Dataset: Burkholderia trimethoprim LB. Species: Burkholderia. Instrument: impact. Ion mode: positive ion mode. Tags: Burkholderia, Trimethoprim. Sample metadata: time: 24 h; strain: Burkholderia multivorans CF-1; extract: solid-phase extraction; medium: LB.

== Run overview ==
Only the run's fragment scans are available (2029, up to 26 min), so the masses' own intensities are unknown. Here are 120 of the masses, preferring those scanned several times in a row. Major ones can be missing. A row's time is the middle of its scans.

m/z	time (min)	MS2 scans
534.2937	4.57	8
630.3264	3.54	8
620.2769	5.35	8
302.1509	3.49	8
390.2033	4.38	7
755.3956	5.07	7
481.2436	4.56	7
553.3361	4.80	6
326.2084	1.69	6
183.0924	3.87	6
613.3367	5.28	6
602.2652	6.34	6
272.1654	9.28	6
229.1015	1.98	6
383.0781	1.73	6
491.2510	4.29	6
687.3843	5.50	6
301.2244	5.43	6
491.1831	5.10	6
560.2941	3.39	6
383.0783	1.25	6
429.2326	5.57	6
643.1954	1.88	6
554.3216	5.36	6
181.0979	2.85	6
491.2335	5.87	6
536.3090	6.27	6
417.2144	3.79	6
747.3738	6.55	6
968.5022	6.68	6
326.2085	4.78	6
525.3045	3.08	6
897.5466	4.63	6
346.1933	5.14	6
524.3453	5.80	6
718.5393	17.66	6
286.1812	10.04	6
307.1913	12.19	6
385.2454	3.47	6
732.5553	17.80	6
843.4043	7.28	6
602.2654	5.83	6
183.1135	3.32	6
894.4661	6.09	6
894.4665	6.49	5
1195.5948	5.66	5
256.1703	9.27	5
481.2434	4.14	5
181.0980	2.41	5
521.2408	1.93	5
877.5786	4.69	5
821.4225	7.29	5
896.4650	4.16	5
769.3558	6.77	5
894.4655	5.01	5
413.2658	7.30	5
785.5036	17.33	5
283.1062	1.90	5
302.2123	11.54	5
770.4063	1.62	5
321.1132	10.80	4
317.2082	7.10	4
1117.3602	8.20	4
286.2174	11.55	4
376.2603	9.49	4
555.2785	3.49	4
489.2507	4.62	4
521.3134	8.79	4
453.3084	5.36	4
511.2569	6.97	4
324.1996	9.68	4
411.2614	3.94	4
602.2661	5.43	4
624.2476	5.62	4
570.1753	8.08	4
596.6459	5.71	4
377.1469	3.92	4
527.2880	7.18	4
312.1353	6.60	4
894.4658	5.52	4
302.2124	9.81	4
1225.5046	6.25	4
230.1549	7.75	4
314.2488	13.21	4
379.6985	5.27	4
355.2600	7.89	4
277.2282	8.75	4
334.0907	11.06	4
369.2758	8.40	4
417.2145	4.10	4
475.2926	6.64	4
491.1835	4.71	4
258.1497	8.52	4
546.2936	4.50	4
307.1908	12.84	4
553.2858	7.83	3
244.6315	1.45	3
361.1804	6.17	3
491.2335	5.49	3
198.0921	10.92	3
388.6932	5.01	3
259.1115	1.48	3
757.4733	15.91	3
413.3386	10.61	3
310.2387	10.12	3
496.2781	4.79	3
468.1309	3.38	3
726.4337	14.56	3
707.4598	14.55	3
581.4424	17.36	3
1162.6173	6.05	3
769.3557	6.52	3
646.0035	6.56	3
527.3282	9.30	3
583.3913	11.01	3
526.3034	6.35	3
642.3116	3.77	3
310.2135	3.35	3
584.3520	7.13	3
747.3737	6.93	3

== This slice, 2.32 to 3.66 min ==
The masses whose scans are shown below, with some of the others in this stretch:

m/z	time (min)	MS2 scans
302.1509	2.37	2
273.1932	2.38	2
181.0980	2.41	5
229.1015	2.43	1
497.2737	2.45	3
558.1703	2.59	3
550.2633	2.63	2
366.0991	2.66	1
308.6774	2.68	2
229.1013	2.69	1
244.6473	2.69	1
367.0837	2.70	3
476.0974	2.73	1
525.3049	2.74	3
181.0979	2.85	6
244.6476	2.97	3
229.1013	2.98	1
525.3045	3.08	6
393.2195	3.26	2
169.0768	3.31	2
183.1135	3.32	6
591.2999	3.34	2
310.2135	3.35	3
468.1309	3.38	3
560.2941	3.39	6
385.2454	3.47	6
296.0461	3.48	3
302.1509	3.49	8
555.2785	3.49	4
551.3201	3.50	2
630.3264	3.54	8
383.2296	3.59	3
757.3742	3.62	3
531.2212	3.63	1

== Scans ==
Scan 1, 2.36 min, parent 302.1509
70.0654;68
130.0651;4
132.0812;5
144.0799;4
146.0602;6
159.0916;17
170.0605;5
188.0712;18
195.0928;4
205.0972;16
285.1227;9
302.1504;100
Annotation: [M+H]+ of C16H19N3O3; a weak lead is prolyltryptophan, O=C(O)C(Cc1c[nH]c2ccccc12)NC(=O)C1CCCN1 or something close to it. Class: Carboxylic acids and derivatives.
Peak formulas, by exact mass: 70.0654 = C4H8N+; 130.0651 = C9H8N+; 132.0812 = C9H10N+; 146.0602 = C9H8NO+; 159.0916 = C10H11N2+; 170.0605 = C11H8NO+; 188.0712 = C11H10NO2+; 195.0928 = C13H11N2+; 205.0972 = C11H13N2O2+ (loss of C5H7NO); 302.1504 = C16H20N3O3+ precursor

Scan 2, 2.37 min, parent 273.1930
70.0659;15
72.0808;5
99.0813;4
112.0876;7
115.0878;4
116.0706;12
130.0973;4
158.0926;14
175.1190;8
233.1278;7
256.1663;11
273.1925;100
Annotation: Likely formula C12H24N4O3 ([M+H]+, ion C12H25N4O3+). Class: Carboxylic acids and derivatives.
Peak formulas, by exact mass: 70.0659 = C4H8N+; 72.0808 = C4H10N+; 99.0813 = C6H11O+; 112.0876 = C5H10N3+; 115.0878 = C5H11N2O+; 116.0706 = C5H10NO2+; 130.0973 = C5H12N3O+; 158.0926 = C6H12N3O2+; 175.1190 = C6H15N4O2+ (loss of C6H10O); 256.1663 = C12H22N3O3+ (loss of NH3); 273.1925 = C12H25N4O3+ precursor

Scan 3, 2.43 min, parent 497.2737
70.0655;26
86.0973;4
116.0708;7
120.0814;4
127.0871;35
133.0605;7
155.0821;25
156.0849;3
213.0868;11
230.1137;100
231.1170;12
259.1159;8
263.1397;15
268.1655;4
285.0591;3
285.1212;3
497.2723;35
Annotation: [M+H]+ of C22H36N6O7; a weak lead is CCC(C)C(NC(=O)C1CCCN1C(=O)CN)C(=O)N1CCCC1C(=O)NC(CC(N)=O)C(=O)O or something close to it. Class: Polypeptides.
Candidates for C22H36N6O7 [M+H]+, with the chance of each: CCC(C)C(NC(=O)C1CCCN1C(=O)CN)C(=O)N1CCCC1C(=O)NC(CC(N)=O)C(=O)O (20%); CC(C)CC(NC(=O)C1CCCN1C(=O)CN)C(=O)N1CCCC1C(=O)NC(CC(N)=O)C(=O)O (in silico) (6%); none of these (74%)
Peak formulas, by exact mass: 70.0655 = C4H8N+; 116.0708 = C5H10NO2+; 127.0871 = C6H11N2O+; 133.0605 = C4H9N2O3+; 155.0821 = C7H11N2O2+; 213.0868 = C9H13N2O4+; 230.1137 = C9H16N3O4+; 259.1159 = C8H15N6O4+; 263.1397 = C14H19N2O3+; 268.1655 = C13H22N3O3+; 497.2723 = C22H37N6O7+ precursor

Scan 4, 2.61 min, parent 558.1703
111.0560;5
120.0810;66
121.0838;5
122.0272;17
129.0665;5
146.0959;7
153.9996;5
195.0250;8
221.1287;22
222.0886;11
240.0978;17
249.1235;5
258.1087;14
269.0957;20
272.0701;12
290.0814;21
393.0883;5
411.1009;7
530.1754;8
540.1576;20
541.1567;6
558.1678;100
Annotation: Best ion formula, uncertain: C22H32N5O8S2+.
Candidates for C22H31N5O8S2 [M+H]+, with the chance of each: CC(O)C1NC(=O)C(CO)NC(=O)C(N)CSSCC(C(=O)O)NC(=O)C(Cc2ccccc2)NC1=O (in silico) (12%); none of these (88%)
Peak formulas, by exact mass: 111.0560 = C5H7N2O+; 120.0810 = C8H10N+; 122.0272 = C3H8NO2S+; 129.0665 = C5H9N2O2+; 146.0959 = C10H12N+; 195.0250 = C4H7N2O7+; 221.1287 = C12H17N2O2+; 222.0886 = C10H12N3O3+; 240.0978 = C10H14N3O4+; 249.1235 = C13H17N2O3+; 258.1087 = C10H16N3O5+; 269.0957 = C12H17N2O3S+; 272.0701 = C10H14N3O4S+; 530.1754 = C21H32N5O7S2+ (loss of CO); 540.1576 = C22H30N5O7S2+ (loss of H2O); 558.1678 = C22H32N5O8S2+ precursor

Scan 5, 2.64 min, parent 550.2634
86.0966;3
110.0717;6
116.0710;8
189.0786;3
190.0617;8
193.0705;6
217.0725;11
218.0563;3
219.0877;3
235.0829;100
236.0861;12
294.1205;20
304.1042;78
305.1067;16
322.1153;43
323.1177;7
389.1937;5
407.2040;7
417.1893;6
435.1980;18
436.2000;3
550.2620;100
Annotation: Likely formula C24H35N7O8 ([M+H]+, ion C24H36N7O8+). Class: Polypeptides.
Peak formulas, by exact mass: 110.0717 = C5H8N3+; 116.0710 = C5H10NO2+; 190.0617 = C9H8N3O2+; 193.0705 = C7H13O6+; 217.0725 = C10H9N4O2+; 235.0829 = C10H11N4O3+; 294.1205 = C12H16N5O4+; 322.1153 = C13H16N5O5+; 407.2040 = C18H27N6O5+; 417.1893 = C19H25N6O5+; 550.2620 = C24H36N7O8+ precursor

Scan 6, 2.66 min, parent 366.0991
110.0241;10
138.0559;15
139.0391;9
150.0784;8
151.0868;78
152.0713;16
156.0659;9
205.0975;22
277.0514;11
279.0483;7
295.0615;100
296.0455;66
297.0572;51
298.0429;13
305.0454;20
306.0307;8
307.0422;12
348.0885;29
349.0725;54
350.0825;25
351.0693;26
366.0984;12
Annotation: Best ion formula, uncertain: C14H22Cl2N3O4+.
Peak formulas, by exact mass: 110.0241 = C5H4NO2+; 138.0559 = C7H8NO2+; 139.0391 = C7H7O3+; 151.0868 = C8H11N2O+; 152.0713 = C8H10NO2+; 156.0659 = C7H10NO3+; 205.0975 = C11H13N2O2+; 277.0514 = C11H15Cl2N2O2+ (loss of C3H7NO2); 295.0615 = C11H17Cl2N2O3+ (loss of C3H5NO); 296.0455 = C11H16Cl2NO4+ (loss of C3H6N2); 305.0454 = C12H15Cl2N2O3+ (loss of C2H7NO); 306.0307 = C12H14Cl2NO4+ (loss of C2H8N2); 348.0885 = C14H20Cl2N3O3+ (loss of H2O); 349.0725 = C14H19Cl2N2O4+ (loss of NH3); 366.0984 = C14H22Cl2N3O4+ precursor

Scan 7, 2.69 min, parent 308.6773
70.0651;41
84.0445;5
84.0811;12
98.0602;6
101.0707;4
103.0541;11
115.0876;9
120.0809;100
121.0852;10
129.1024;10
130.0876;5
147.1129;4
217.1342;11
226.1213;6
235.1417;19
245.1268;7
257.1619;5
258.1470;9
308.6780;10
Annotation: Small ions: 103.0541 C8H7+, 98.0602 C5H8NO+, 84.0811 C5H10N+, 70.0651 C4H8N+. Often a marker: 70.0651 (proline immonium); isomers are possible. Formula: undetermined. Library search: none.

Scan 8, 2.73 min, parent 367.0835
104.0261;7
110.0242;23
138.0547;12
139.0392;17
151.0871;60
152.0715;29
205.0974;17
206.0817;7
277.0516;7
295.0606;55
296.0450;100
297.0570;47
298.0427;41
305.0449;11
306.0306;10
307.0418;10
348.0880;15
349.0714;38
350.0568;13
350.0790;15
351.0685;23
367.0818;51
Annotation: Mass differences fit NH3 to 350.0568. Small ions: 151.0871 C8H11N2O+, 139.0392 C7H7O3+, 138.0547 C7H8NO2+, 110.0242 C5H4NO2+. Ranked ion formulas (unconfirmed): C13H15N6O5S+ 0.24; C14H21Cl2N2O5+ 0.20. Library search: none.

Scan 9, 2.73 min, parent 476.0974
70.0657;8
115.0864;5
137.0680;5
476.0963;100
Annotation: Likely formula C17H25Cl2N3O7 ([M+Na]+, ion C17H25Cl2N3NaO7+). Another ion of the same compound would help confirm this.
Peak formulas, by exact mass: 70.0657 = C4H8N+; 115.0864 = C5H11N2O+; 137.0680 = C5H10N2NaO+; 476.0963 = C17H25Cl2N3NaO7+ precursor

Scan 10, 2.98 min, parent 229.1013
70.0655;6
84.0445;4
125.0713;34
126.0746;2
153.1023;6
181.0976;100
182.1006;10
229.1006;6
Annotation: Composition C10H17N2O2S+; not identified further.
Peak formulas, by exact mass: 70.0655 = C4H8N+; 125.0713 = C6H9N2O+; 153.1023 = C8H13N2O+ (loss of C2H4OS); 181.0976 = C9H13N2O2+ (loss of CH4S); 229.1006 = C10H17N2O2S+ precursor

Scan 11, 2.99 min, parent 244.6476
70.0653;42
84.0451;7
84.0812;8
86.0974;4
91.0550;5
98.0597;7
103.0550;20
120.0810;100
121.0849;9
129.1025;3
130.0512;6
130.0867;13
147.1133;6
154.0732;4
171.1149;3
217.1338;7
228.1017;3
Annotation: Formula: undetermined. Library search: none.

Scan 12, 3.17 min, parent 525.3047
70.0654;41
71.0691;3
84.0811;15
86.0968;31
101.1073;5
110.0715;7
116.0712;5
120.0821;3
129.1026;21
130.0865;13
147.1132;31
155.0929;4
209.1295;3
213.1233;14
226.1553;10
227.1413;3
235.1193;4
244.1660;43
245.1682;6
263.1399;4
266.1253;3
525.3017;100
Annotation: Best ion formula, uncertain: C24H41N6O7+.
Peak formulas, by exact mass: 70.0654 = C4H8N+; 84.0811 = C5H10N+; 86.0968 = C5H12N+; 101.1073 = C5H13N2+; 110.0715 = C5H8N3+; 116.0712 = C5H10NO2+; 129.1026 = C6H13N2O+; 130.0865 = C6H12NO2+; 147.1132 = C6H15N2O2+; 155.0929 = C6H11N4O+; 209.1295 = C11H17N2O2+; 213.1233 = C10H17N2O3+; 226.1553 = C11H20N3O2+; 235.1193 = C11H15N4O2+; 244.1660 = C11H22N3O3+; 263.1399 = C14H19N2O3+; 266.1253 = C11H16N5O3+; 525.3017 = C24H41N6O7+ precursor

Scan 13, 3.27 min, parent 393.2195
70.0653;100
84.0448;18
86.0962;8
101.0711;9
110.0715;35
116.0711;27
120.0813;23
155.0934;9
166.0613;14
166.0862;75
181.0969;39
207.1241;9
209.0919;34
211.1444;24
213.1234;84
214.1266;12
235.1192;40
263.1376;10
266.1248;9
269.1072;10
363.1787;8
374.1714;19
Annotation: Small ions: 155.0934 C6H11N4O+, 120.0813 C8H10N+, 116.0711 C5H10NO2+, 110.0715 C5H8N3+, 101.0711 C4H9N2O+, 86.0962 C5H12N+, 84.0448 C4H6NO+, 70.0653 C4H8N+. Often a marker: 120.0813 (phenylalanine immonium), 110.0715 (histidine immonium), 84.0448 (glutamate or glutamine fragment); isomers are possible. Formula: undetermined. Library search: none.

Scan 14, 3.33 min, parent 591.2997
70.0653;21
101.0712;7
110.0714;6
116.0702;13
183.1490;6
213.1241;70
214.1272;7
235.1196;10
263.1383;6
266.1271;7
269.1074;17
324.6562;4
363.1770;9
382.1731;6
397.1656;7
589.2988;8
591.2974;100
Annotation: Small ions: 110.0714 C5H8N3+, 101.0712 C4H9N2O+, 70.0653 C4H8N+. Often a marker: 70.0653 (proline immonium); isomers are possible. Formula: undetermined. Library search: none.

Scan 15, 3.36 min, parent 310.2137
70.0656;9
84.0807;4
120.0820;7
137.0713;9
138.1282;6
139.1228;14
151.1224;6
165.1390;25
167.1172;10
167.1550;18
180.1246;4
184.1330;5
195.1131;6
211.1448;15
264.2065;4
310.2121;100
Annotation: Composition C16H28N3O3+; not identified further.
Peak formulas, by exact mass: 70.0656 = C4H8N+; 84.0807 = C5H10N+; 120.0820 = C8H10N+; 137.0713 = C7H9N2O+; 138.1282 = C9H16N+; 139.1228 = C8H15N2+; 151.1224 = C9H15N2+; 165.1390 = C10H17N2+; 167.1550 = C10H19N2+; 184.1330 = C10H18NO2+; 195.1131 = C10H15N2O2+; 211.1448 = C11H19N2O2+ (loss of C5H9NO); 310.2121 = C16H28N3O3+ precursor

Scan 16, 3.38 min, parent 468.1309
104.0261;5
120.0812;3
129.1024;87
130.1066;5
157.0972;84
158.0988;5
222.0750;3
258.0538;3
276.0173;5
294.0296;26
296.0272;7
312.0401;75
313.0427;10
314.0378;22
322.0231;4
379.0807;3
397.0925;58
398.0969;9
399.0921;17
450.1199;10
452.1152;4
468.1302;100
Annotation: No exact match. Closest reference: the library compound, CC(N)C(=O)CC(NC1C2C(C(=O)CC(O)C2O)C(=O)OC1(C)C(Cl)Cl)C(N)=O ([M+H]+ 454.1142), shifted by +14.0157 (+CH2). 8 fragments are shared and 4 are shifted. That gives C18H27Cl2N3O7 ([M+H]+). The formula is firmer than the structure.
Peak formulas, by exact mass: 104.0261 = C4H7ClN+; 129.1024 = C6H13N2O+; 157.0972 = C7H13N2O2+; 294.0296 = C11H14Cl2NO4+; 312.0401 = C11H16Cl2NO5+; 468.1302 = C18H28Cl2N3O7+ precursor

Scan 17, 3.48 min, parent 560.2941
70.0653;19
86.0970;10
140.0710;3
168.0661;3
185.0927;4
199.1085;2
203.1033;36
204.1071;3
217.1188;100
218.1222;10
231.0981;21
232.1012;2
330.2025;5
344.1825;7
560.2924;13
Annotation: Likely formula C24H41N5O10 ([M+H]+, ion C24H42N5O10+). Class: Polypeptides.
Candidates for C24H41N5O10 [M+H]+, with the chance of each: CCC(C)C(NC(=O)C(CCC(=O)O)NC(=O)C(N)C(C)O)C(=O)N1CCCC1C(=O)NC(C(=O)O)C(C)O (in silico) (12%); CC(C)CC(NC(=O)C(CCC(=O)O)NC(=O)C(N)C(C)O)C(=O)N1CCCC1C(=O)NC(C(=O)O)C(C)O (in silico) (7%); none of these (81%)
Peak formulas, by exact mass: 70.0653 = C4H8N+; 86.0970 = C5H12N+; 203.1033 = C8H15N2O4+; 217.1188 = C9H17N2O4+; 231.0981 = C9H15N2O5+; 330.2025 = C15H28N3O5+; 344.1825 = C15H26N3O6+; 560.2924 = C24H42N5O10+ precursor

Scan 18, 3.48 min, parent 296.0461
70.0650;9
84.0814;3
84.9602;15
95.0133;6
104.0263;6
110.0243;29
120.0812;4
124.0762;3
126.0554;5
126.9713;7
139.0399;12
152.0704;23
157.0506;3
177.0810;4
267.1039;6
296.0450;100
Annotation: Small ions: 110.0243 C5H4NO2+, 95.0133 C5H3O2+, 84.0814 C5H10N+, 70.0650 C4H8N+. Often a marker: 70.0650 (proline immonium); isomers are possible. Formula: undetermined. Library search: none.

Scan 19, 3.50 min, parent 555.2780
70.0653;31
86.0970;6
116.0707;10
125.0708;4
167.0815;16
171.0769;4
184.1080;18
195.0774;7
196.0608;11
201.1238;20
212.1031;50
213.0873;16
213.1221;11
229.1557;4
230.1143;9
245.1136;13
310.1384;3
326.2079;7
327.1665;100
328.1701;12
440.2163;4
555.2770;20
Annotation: Likely formula C24H38N6O9 ([M+H]+, ion C24H39N6O9+). Class: Polypeptides.
Candidates for C24H38N6O9 [M+H]+, with the chance of each: CCC(C)C(NC(=O)C(N)CC(=O)O)C(=O)N1CCCC1C(=O)NC(CC(N)=O)C(=O)N1CCCC1C(=O)O (in silico) (7%); CC(C)CC(NC(=O)C(N)CC(=O)O)C(=O)N1CCCC1C(=O)NC(CC(N)=O)C(=O)N1CCCC1C(=O)O (in silico) (3%); none of these (90%)
Peak formulas, by exact mass: 70.0653 = C4H8N+; 86.0970 = C5H12N+; 116.0707 = C5H10NO2+; 167.0815 = C8H11N2O2+; 184.1080 = C8H14N3O2+; 195.0774 = C9H11N2O3+; 196.0608 = C9H10NO4+; 201.1238 = C9H17N2O3+; 212.1031 = C9H14N3O3+; 213.0873 = C9H13N2O4+; 213.1221 = C8H15N5O2+•; 229.1557 = C11H21N2O3+; 230.1143 = C9H16N3O4+; 245.1136 = C10H17N2O5+; 326.2079 = C16H28N3O4+; 555.2770 = C24H39N6O9+ precursor

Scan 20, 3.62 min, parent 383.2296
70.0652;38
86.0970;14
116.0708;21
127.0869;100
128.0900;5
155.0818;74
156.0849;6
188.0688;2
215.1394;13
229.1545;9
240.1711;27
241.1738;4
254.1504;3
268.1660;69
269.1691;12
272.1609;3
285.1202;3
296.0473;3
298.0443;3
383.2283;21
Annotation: Likely formula C18H30N4O5 ([M+H]+, ion C18H31N4O5+). Class: Polypeptides.
Candidates for C18H30N4O5 [M+H]+, with the chance of each: CCC(C)C(NC(=O)C1CCCN1C(=O)CN)C(=O)N1CCCC1C(=O)O (21%); CC(C)CC(NC(=O)C1CCCN1C(=O)CN)C(=O)N1CCCC1C(=O)O (in silico) (8%); none of these (71%)
Peak formulas, by exact mass: 70.0652 = C4H8N+; 86.0970 = C5H12N+; 116.0708 = C5H10NO2+; 127.0869 = C6H11N2O+; 155.0818 = C7H11N2O2+; 215.1394 = C10H19N2O3+; 229.1545 = C11H21N2O3+; 240.1711 = C12H22N3O2+; 268.1660 = C13H22N3O3+; 383.2283 = C18H31N4O5+ precursor

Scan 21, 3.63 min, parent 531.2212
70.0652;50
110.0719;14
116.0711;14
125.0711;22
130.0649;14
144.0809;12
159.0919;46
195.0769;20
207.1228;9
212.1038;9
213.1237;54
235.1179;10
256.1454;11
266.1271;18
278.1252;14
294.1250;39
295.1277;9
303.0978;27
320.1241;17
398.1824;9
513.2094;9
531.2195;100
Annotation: Likely formula C24H30N6O8 ([M+H]+, ion C24H31N6O8+). Class: Polypeptides.
Candidates for C24H30N6O8 [M+H]+, with the chance of each: NC(=O)CC(N)C(=O)N1CCCC1C(=O)NC(Cc1c[nH]c2ccccc12)C(=O)NC(CC(=O)O)C(=O)O (in silico) (22%); none of these (78%)
Peak formulas, by exact mass: 70.0652 = C4H8N+; 110.0719 = C5H8N3+; 116.0711 = C5H10NO2+; 125.0711 = C6H9N2O+; 130.0649 = C9H8N+; 144.0809 = C10H10N+; 159.0919 = C10H11N2+; 195.0769 = C9H11N2O3+; 207.1228 = C9H19O5+; 212.1038 = C9H14N3O3+; 213.1237 = C10H17N2O3+; 235.1179 = C10H19O6+; 256.1454 = C15H18N3O+; 278.1252 = C12H16N5O3+; 294.1250 = C17H16N3O2+; 303.0978 = C15H15N2O5+; 320.1241 = C15H18N3O5+; 513.2094 = C24H29N6O7+ (loss of H2O); 531.2195 = C24H31N6O8+ precursor

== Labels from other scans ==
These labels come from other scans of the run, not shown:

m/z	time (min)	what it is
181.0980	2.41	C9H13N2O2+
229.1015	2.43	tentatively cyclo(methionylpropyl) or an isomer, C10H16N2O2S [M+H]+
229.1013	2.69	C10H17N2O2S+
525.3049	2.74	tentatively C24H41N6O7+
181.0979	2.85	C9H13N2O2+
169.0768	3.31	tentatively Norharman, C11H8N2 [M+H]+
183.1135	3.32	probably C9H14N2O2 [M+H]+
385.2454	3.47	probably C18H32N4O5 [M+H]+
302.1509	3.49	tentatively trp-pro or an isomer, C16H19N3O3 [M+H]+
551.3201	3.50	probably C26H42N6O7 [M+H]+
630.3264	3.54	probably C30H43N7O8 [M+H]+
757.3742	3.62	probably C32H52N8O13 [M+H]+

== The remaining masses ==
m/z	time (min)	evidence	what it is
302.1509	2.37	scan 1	tentatively prolyltryptophan or an isomer, C16H19N3O3 [M+H]+
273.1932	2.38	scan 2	probably C12H24N4O3 [M+H]+
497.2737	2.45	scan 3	tentatively CCC(C)C(NC(=O)C1CCCN1C(=O)CN)C(=O)N1CCCC1C(=O)NC(CC(N)=O)C(=O)O or an isomer, C22H36N6O7 [M+H]+
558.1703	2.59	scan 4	tentatively C22H32N5O8S2+
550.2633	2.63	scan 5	probably C24H35N7O8 [M+H]+
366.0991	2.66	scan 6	tentatively C14H22Cl2N3O4+
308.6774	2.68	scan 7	unknown
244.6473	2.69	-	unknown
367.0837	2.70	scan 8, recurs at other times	unknown (perhaps background, or a peak's tail)
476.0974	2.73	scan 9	probably C17H25Cl2N3O7 [M+Na]+
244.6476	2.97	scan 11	unknown
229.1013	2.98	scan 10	C10H17N2O2S+
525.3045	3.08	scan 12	tentatively C24H41N6O7+
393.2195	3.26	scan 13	unknown
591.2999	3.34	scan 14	unknown
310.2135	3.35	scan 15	C16H28N3O3+
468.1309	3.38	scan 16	probably C18H27Cl2N3O7 [M+H]+
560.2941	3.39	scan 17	probably C24H41N5O10 [M+H]+
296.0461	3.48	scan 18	unknown
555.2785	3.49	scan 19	probably C24H38N6O9 [M+H]+
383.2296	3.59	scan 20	probably C18H30N4O5 [M+H]+
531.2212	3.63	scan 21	probably C24H30N6O8 [M+H]+